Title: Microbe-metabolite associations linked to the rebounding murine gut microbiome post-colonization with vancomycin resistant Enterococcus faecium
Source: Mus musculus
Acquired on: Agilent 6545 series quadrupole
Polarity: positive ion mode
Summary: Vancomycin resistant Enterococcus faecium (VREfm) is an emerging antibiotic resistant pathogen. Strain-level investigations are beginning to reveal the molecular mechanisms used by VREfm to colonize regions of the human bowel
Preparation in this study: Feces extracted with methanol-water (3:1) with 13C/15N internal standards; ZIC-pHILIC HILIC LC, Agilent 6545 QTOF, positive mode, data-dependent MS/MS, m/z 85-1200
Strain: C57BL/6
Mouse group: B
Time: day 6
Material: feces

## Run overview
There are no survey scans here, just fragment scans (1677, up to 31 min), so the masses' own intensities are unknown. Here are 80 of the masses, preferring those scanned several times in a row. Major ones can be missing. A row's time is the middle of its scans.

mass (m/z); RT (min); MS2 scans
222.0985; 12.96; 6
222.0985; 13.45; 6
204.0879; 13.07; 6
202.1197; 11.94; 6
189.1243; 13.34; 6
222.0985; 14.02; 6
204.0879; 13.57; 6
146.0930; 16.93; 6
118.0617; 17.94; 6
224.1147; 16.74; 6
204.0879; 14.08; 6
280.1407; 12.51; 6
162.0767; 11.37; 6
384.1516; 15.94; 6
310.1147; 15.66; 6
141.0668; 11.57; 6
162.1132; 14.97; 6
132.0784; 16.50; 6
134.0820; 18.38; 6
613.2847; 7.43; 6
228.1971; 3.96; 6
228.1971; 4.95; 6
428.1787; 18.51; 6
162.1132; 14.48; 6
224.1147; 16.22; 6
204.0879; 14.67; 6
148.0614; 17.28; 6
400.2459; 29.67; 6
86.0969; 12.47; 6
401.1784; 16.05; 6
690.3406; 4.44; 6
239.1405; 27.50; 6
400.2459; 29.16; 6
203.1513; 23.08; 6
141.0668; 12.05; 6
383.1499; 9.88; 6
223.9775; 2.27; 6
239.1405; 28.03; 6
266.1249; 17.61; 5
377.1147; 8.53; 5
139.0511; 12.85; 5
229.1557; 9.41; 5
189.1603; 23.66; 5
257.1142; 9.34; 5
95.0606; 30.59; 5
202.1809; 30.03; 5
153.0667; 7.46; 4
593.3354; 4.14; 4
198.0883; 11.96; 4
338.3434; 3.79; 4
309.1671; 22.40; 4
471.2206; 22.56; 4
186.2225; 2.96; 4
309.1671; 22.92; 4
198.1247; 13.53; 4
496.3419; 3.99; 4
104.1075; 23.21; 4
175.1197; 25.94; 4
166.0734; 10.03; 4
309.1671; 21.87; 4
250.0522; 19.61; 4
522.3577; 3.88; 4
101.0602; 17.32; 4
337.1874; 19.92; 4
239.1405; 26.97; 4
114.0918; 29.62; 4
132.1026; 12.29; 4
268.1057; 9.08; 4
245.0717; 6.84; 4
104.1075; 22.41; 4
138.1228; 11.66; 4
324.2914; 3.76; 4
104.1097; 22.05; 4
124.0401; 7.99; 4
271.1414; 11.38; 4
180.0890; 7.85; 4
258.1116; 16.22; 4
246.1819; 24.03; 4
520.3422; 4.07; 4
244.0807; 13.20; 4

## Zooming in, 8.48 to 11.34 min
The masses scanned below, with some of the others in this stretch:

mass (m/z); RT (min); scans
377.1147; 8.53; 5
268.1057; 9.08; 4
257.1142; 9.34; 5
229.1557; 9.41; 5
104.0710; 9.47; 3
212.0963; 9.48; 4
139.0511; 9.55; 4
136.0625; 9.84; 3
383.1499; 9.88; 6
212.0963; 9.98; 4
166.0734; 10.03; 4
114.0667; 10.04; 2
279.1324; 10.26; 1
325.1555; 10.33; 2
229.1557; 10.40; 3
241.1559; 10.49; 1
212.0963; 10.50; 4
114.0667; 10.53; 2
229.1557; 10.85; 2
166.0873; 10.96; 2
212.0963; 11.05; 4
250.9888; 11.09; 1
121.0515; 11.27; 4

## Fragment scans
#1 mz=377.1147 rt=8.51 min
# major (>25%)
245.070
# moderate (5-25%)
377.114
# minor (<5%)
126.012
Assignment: Best ion formula, uncertain: C13H21N4O7S+.
Fragment ions:
377.114 = precursor
245.070 = C8H13N4O3S+
126.012 = C4H4N3S+

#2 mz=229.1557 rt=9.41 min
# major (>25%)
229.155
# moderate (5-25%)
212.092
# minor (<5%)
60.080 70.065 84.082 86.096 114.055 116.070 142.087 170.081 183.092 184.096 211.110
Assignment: Ion formula C11H21N2O3+; adduct and structure open. This scan alone may not settle the call.

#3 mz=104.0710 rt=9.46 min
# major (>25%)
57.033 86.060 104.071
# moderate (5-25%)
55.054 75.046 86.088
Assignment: Tentatively 3-aminoisobutanoic acid, CC(CN)C(=O)O or a related isomer (C4H9NO2, [M+H]+).
Candidates for C4H9NO2 [M+H]+, with the chance of each:
3-aminoisobutanoic acid, CC(CN)C(=O)O, p=38%
something else, p=62%
Fragment ions:
104.071 = precursor
86.060 = C4H8NO+ (loss of H2O)
57.033 = C3H5O+ (loss of CH5NO)

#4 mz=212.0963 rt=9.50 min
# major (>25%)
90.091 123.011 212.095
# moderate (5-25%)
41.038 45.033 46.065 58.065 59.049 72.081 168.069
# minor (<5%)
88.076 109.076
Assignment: Ion formula C7H18NO4S+; adduct and structure open. Class: Organic sulfonic acids and derivatives.
Fragment ions:
212.095 = precursor
168.069 = C5H14NO3S+ (loss of C2H4O)
123.011 = C3H7O3S+ (loss of C4H11NO)
90.091 = C4H12NO+
88.076 = C4H10NO+
72.081 = C4H10N+
59.049 = C3H7O+
58.065 = C3H8N+
46.065 = C2H8N+
45.033 = C2H5O+
41.038 = C3H5+

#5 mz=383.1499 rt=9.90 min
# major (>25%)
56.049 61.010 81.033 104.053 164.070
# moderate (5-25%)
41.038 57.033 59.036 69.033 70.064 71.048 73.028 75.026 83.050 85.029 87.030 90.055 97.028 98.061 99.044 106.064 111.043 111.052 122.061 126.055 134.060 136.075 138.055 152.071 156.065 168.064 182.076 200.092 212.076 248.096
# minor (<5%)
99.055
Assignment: C14H27N2O8S+; most likely C14H26N2O8S as [M+H]+. No structure assigned. This scan alone may not settle the call.
Candidates for C14H26N2O8S [M+H]+, with the chance of each:
CSCCC(NCC(=O)C(O)C(O)C(O)CO)C(=O)NC(C)C(=O)O (in silico), p=8%
CSCCC(NC(=O)C(C)NCC(=O)C(O)C(O)C(O)CO)C(=O)O (in silico), p=3%
something else, p=89%
Fragment ions:
212.076 = C6H14NO7+
200.092 = C9H14NO4+
168.064 = C8H10NO3+
164.070 = C9H10NO2+
156.065 = C7H10NO3+
152.071 = C8H10NO2+
138.055 = C7H8NO2+
136.075 = C8H10NO+
134.060 = C8H8NO+
126.055 = C6H8NO2+
122.061 = C7H8NO+
111.043 = C6H7O2+
104.053 = C4H10NS+
99.055 = C4H7N2O+
99.044 = C5H7O2+
98.061 = C5H8NO+
97.028 = C5H5O2+
90.055 = C3H8NO2+
85.029 = C4H5O2+
81.033 = C5H5O+
75.026 = C3H7S+
73.028 = C3H5O2+
71.048 = C4H7O+
69.033 = C4H5O+
61.010 = C2H5S+
57.033 = C3H5O+
56.049 = C3H6N+
41.038 = C3H5+

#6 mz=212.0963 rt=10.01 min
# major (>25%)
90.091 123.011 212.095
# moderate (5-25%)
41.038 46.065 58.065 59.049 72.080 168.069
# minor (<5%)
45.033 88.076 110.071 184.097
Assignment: Ion formula C7H18NO4S+; adduct and structure open.
Fragment ions:
212.095 = precursor
168.069 = C5H14NO3S+ (loss of C2H4O)
123.011 = C3H7O3S+ (loss of C4H11NO)
90.091 = C4H12NO+
88.076 = C4H10NO+
72.080 = C4H10N+
59.049 = C3H7O+
58.065 = C3H8N+
46.065 = C2H8N+
45.033 = C2H5O+
41.038 = C3H5+

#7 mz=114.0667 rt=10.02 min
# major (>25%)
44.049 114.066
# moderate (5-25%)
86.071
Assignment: [M+H]+ of C4H7N3O, probably Creatinine, CN1CC(=O)NC1=N.
Candidates for C4H7N3O [M+H]+, with the chance of each:
Creatinine, CN1CC(=O)NC1=N, p=70%
something else, p=30%
Fragment ions:
114.066 = precursor
86.071 = C3H8N3+ (loss of CO)
44.049 = C2H6N+ (loss of C2H2N2O)

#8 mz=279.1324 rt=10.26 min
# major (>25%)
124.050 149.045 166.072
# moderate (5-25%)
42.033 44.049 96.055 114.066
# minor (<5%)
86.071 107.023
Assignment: Small ions: 166.072 C6H8N5O+, 114.066 C4H8N3O+, 96.055 C4H6N3+, 44.049 C2H6N+, 42.033 C2H4N+.

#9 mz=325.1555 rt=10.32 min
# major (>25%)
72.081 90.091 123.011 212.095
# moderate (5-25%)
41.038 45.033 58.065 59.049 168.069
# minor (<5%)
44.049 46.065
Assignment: Small ions: 90.091 C4H12NO+, 72.081 C4H10N+, 59.049 C3H7O+, 58.065 C3H8N+, 41.038 C3H5+.

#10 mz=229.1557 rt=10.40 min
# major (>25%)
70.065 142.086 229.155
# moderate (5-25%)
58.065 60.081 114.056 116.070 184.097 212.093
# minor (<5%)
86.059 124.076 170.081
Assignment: [M]+ of C11H21N2O3, probably Tmap, CC(C(=O)N1CCCC1C(=O)[O-])[N+](C)(C)C. Class: Carboxylic acids and derivatives.
Candidates for C11H20N2O3 [M]+, with the chance of each:
Tmap, CC(C(=O)N1CCCC1C(=O)[O-])[N+](C)(C)C, p=77%
something else, p=23%
Fragment ions:
229.155 = precursor
184.097 = C9H14NO3+ (loss of C2H7N)
170.081 = C8H12NO3+ (loss of C3H9N)
142.086 = C7H12NO2+ (loss of C4H9NO)
124.076 = C7H10NO+
116.070 = C5H10NO2+
86.059 = C4H8NO+
70.065 = C4H8N+ pyrrolinium (proline/pyrrolidine immonium)
60.081 = C3H10N+ protonated trimethylamine
58.065 = C3H8N+

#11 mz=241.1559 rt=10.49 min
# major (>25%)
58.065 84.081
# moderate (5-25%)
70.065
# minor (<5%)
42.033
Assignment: Ion formula C12H21N2O3+; adduct and structure open.
Fragment ions:
84.081 = C5H10N+
70.065 = C4H8N+
58.065 = C3H8N+
42.033 = C2H4N+

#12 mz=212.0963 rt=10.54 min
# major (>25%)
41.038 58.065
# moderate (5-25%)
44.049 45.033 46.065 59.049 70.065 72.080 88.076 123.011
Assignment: [M]+ of C7H18NO4S, probably C[N+](C)(CCO)CCCS(=O)(=O)[O-].
Candidates for C7H17NO4S [M]+, with the chance of each:
C[N+](C)(CCO)CCCS(=O)(=O)[O-], p=81%
something else, p=19%
Fragment ions:
123.011 = C3H7O3S+ (loss of C4H11NO)
88.076 = C4H10NO+
72.080 = C4H10N+
70.065 = C4H8N+
59.049 = C3H7O+
58.065 = C3H8N+ dimethyliminium
46.065 = C2H8N+
45.033 = C2H5O+
44.049 = C2H6N+
41.038 = C3H5+

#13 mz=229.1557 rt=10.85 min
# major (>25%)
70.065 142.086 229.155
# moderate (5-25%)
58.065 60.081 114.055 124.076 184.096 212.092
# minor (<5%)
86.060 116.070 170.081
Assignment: [M]+ of C11H21N2O3, probably Tmap, CC(C(=O)N1CCCC1C(=O)[O-])[N+](C)(C)C.
Candidates for C11H20N2O3 [M]+, with the chance of each:
Tmap, CC(C(=O)N1CCCC1C(=O)[O-])[N+](C)(C)C, p=77%
something else, p=23%
Fragment ions:
229.155 = precursor
184.096 = C9H14NO3+ (loss of C2H7N)
170.081 = C8H12NO3+ (loss of C3H9N)
142.086 = C7H12NO2+ (loss of C4H9NO)
124.076 = C7H10NO+
116.070 = C5H10NO2+
114.055 = C5H8NO2+
86.060 = C4H8NO+
70.065 = C4H8N+ pyrrolinium (proline/pyrrolidine immonium)
60.081 = C3H10N+ protonated trimethylamine
58.065 = C3H8N+

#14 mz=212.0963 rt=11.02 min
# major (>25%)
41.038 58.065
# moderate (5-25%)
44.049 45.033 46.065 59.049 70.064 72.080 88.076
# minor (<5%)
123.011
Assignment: [M]+ of C7H18NO4S, probably C[N+](C)(CCO)CCCS(=O)(=O)[O-].
Candidates for C7H17NO4S [M]+, with the chance of each:
C[N+](C)(CCO)CCCS(=O)(=O)[O-], p=81%
something else, p=19%
Fragment ions:
123.011 = C3H7O3S+ (loss of C4H11NO)
88.076 = C4H10NO+
72.080 = C4H10N+
70.064 = C4H8N+
59.049 = C3H7O+
58.065 = C3H8N+ dimethyliminium
46.065 = C2H8N+
45.033 = C2H5O+
44.049 = C2H6N+
41.038 = C3H5+

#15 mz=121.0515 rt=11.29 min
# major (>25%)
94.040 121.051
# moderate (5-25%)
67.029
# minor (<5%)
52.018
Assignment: Purine, C5H4N4, [M+H]+, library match (level 2). SMILES [nH]1cnc2cncnc12 No standard was run, so an isomer is possible.
Fragment ions:
121.051 = precursor
94.040 = C4H4N3+ (loss of HCN)
67.029 = C3H3N2+ (loss of C2H2N2)
52.018 = C3H2N+ (loss of C2H3N3)

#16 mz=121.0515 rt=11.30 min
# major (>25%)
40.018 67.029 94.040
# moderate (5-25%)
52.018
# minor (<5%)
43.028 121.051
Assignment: [M+H]+, C5H4N4, c1ncc2nc[nH]c2n1, Purine [level 2].
Fragment ions:
121.051 = precursor
94.040 = C4H4N3+ (loss of HCN)
67.029 = C3H3N2+ (loss of C2H2N2)
52.018 = C3H2N+ (loss of C2H3N3)
40.018 = C2H2N+ (loss of C3H3N3)

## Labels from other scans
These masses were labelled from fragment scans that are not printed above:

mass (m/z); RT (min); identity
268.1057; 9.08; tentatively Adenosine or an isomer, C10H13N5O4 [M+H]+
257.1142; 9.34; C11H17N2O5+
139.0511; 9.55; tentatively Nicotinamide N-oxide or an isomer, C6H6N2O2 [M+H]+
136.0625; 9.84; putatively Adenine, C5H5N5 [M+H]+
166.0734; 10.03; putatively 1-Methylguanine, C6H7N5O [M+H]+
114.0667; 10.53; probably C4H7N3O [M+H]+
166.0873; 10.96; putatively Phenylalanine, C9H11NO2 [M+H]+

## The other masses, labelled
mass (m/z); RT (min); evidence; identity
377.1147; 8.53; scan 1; tentatively C13H21N4O7S+
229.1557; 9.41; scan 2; probably C11H21N2O3+
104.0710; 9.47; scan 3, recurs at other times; tentatively 3-aminoisobutanoic acid or an isomer, C4H9NO2 [M+H]+ (perhaps background, or a peak's tail)
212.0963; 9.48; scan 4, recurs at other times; C7H18NO4S+ (perhaps background, or a peak's tail)
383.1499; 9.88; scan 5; probably C14H26N2O8S [M+H]+
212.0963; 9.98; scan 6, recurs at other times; C7H18NO4S+ (perhaps background, or a peak's tail)
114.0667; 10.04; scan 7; likely Creatinine, C4H7N3O [M+H]+
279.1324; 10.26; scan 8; unknown
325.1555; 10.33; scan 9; unknown
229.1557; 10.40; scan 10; likely Tmap, C11H21N2O3 [M]+
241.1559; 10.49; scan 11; C12H21N2O3+
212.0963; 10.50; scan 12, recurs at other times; likely C[N+](C)(CCO)CCCS(=O)(=O)[O-], C7H18NO4S [M]+, usually a lab contaminant (perhaps background, or a peak's tail)
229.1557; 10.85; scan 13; likely Tmap, C11H21N2O3 [M]+
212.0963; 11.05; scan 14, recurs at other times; likely C[N+](C)(CCO)CCCS(=O)(=O)[O-], C7H18NO4S [M]+, usually a lab contaminant (perhaps background, or a peak's tail)
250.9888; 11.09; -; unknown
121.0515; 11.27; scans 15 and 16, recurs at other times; putatively Purine, C5H4N4 [M+H]+ (perhaps background, or a peak's tail)